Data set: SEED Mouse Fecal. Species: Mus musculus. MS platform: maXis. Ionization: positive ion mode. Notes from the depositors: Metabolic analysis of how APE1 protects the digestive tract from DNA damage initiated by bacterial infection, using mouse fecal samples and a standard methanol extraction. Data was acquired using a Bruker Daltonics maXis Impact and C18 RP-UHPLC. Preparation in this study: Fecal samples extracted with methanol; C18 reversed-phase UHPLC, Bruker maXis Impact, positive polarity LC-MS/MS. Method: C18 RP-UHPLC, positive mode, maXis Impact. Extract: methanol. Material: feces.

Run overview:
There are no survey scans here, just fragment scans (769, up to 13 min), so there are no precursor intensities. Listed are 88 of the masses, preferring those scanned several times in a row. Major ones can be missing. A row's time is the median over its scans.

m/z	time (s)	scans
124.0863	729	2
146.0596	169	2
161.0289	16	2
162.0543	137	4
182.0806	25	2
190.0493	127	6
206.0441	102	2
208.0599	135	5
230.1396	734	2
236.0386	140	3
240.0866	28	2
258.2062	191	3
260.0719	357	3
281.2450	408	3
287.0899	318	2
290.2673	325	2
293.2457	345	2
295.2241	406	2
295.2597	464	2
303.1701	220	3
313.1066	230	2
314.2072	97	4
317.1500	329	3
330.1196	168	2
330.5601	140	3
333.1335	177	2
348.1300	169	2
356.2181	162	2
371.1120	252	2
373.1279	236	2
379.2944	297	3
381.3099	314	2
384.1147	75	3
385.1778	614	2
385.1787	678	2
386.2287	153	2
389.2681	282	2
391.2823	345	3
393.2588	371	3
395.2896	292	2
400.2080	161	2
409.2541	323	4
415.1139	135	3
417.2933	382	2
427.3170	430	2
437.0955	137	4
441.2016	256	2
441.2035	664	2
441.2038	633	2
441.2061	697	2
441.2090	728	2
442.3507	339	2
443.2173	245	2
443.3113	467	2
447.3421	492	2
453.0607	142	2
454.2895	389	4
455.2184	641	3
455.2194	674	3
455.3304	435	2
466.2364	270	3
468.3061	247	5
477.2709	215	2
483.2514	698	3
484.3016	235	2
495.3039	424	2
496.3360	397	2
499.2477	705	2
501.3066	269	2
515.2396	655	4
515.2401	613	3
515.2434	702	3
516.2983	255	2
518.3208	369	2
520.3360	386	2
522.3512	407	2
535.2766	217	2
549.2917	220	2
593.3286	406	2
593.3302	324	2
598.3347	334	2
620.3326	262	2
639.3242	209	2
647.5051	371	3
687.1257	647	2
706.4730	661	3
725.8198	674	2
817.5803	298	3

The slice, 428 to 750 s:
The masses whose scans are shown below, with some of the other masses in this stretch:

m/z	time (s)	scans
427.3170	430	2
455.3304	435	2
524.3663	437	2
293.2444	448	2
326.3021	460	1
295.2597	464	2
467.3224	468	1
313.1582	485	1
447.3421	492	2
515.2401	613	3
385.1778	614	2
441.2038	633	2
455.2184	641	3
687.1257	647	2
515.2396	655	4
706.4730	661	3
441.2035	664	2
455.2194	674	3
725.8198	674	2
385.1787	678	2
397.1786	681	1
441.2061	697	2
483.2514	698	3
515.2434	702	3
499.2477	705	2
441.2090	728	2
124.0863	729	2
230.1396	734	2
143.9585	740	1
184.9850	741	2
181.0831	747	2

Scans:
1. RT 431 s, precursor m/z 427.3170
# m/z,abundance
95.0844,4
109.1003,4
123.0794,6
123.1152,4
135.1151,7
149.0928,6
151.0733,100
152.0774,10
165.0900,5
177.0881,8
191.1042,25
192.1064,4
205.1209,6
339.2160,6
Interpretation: Ion formula probably C28H43O3+. Estimated probability 0.82.
Possible structures for C28H42O3 [M+H]+ (probability): 13'-Hydroxy-gamma-tocotrienol, CC(=CCCC(C)=CCCC(C)=CCCC1(C)CCc2cc(O)c(C)c(C)c2O1)CO (0.30); other (0.70)
Annotated peaks: 95.0844 = C7H11+; 109.1003 = C8H13+; 123.0794 = C8H11O+; 123.1152 = C9H15+; 135.1151 = C10H15+; 151.0733 = C9H11O2+; 165.0900 = C10H13O2+; 191.1042 = C12H15O2+; 205.1209 = C13H17O2+

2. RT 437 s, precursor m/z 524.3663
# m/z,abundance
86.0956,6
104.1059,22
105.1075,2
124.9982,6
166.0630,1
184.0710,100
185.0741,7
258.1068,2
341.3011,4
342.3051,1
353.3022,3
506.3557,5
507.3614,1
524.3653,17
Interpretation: LPC 18:0, C26H54NO7P, [M+H]+; lysophosphatidylcholine by its class-specific fragments.
Annotated peaks: 86.0956 = C5H12N+; 104.1059 = C5H14NO+; 124.9982 = C2H6O4P+; 184.0710 = C5H15NO4P+; 341.3011 = C21H41O3+; 506.3557 = C26H53NO6P+ loss of H2O; 524.3653 = C26H55NO7P+ precursor

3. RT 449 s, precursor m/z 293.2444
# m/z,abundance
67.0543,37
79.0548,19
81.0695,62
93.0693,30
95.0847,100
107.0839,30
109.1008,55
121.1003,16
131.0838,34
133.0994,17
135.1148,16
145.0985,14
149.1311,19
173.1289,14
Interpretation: Tentatively the lipid FA 18:3 methyl ester (C19H32O2, [M+H]+). Estimated probability 0.82.
Annotated peaks: 67.0543 = C5H7+; 79.0548 = C6H7+; 81.0695 = C6H9+; 93.0693 = C7H9+; 95.0847 = C7H11+; 107.0839 = C8H11+; 109.1008 = C8H13+; 121.1003 = C9H13+; 131.0838 = C10H11+; 133.0994 = C10H13+; 135.1148 = C10H15+; 149.1311 = C11H17+

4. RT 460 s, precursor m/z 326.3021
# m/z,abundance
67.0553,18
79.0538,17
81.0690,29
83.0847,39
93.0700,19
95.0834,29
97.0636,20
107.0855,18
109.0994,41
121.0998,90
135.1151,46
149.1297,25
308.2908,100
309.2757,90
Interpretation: Tentatively the lipid NAE 18:1 (C20H39NO2, [M+H]+). Estimated probability 0.51.
Annotated peaks: 67.0553 = C5H7+; 79.0538 = C6H7+; 81.0690 = C6H9+; 83.0847 = C6H11+; 93.0700 = C7H9+; 95.0834 = C7H11+; 97.0636 = C6H9O+; 107.0855 = C8H11+; 109.0994 = C8H13+; 121.0998 = C9H13+; 135.1151 = C10H15+; 308.2908 = C20H38NO+ loss of H2O; 309.2757 = C20H37O2+ loss of NH3

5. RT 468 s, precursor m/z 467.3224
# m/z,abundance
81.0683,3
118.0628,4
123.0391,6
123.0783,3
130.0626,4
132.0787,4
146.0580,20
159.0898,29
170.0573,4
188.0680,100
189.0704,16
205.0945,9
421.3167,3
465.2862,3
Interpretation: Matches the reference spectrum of FA 18:2 amide of tryptophan: C29H42N2O3, ion [M+H]+. The chain is known only by its carbons and double bonds.
Annotated peaks: 81.0683 = C6H9+; 132.0787 = C9H10N+; 146.0580 = C9H8NO+; 159.0898 = C10H11N2+; 188.0680 = C11H10NO2+; 205.0945 = C11H13N2O2+; 421.3167 = C28H41N2O+ loss of CH2O2

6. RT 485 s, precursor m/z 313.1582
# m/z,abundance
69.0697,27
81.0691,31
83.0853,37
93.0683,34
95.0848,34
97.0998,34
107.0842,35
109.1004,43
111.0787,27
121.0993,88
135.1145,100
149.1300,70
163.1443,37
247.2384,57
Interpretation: Ion formula probably C14H26NaO6+. The call may need more than this one scan. Estimated probability 0.52.
Annotated peaks: 69.0697 = C5H9+; 81.0691 = C6H9+; 83.0853 = C6H11+; 95.0848 = C7H11+; 97.0998 = C7H13+; 107.0842 = C8H11+; 109.1004 = C8H13+

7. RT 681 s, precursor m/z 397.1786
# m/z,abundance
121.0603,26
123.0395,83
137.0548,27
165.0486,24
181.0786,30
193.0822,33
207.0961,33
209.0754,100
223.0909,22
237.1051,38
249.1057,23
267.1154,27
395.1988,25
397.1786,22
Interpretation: No confident formula. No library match.

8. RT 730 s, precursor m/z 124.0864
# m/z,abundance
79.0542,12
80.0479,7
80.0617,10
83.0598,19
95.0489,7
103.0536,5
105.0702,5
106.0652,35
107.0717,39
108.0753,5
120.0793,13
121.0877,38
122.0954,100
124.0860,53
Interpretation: Ion formula probably C6H10N3+. May be an in-source fragment. Much of the strong signal is not assigned to this ion.

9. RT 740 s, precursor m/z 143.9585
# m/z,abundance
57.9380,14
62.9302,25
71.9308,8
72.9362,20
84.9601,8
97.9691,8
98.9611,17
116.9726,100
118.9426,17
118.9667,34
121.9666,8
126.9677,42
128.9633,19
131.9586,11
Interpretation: Likely inorganic or metal-containing ion. Estimated probability 0.80.

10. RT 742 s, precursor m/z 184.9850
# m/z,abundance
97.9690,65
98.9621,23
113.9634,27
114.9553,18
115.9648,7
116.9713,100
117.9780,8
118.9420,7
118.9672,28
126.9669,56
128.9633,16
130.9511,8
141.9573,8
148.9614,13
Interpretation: Likely inorganic or metal-containing ion. Estimated probability 0.80.

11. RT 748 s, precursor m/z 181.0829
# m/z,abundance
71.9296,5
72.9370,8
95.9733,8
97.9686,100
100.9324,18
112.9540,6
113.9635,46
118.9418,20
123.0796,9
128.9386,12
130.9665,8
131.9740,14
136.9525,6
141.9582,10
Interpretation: Likely inorganic or metal-containing ion. Estimated probability 0.80.

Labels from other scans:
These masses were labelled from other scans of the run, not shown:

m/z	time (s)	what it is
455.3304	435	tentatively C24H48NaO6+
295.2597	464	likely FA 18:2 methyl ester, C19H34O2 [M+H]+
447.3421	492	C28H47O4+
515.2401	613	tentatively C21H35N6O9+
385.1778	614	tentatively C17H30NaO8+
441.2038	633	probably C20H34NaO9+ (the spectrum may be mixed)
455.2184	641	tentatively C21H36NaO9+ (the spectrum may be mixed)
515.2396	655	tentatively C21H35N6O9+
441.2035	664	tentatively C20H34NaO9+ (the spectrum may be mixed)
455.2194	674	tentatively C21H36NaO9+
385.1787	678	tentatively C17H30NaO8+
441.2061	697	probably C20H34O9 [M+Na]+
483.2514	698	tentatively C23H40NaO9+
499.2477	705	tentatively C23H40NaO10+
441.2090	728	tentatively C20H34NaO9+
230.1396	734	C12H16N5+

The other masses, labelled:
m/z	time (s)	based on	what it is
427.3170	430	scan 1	tentatively C28H43O3+
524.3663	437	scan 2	LPC 18:0, C26H54NO7P [M+H]+
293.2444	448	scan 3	tentatively FA 18:3 methyl ester, C19H32O2 [M+H]+
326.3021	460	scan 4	tentatively NAE 18:1, C20H39NO2 [M+H]+
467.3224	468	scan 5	putatively FA 18:2 amide of tryptophan, C29H42N2O3 [M+H]+
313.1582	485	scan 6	tentatively C14H26NaO6+
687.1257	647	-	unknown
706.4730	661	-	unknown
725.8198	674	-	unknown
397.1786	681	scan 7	unknown
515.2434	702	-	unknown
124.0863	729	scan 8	tentatively C6H10N3+ (the spectrum may be mixed)
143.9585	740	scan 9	probably an inorganic or metal-containing ion
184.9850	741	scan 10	probably an inorganic or metal-containing ion
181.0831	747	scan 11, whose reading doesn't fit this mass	unknown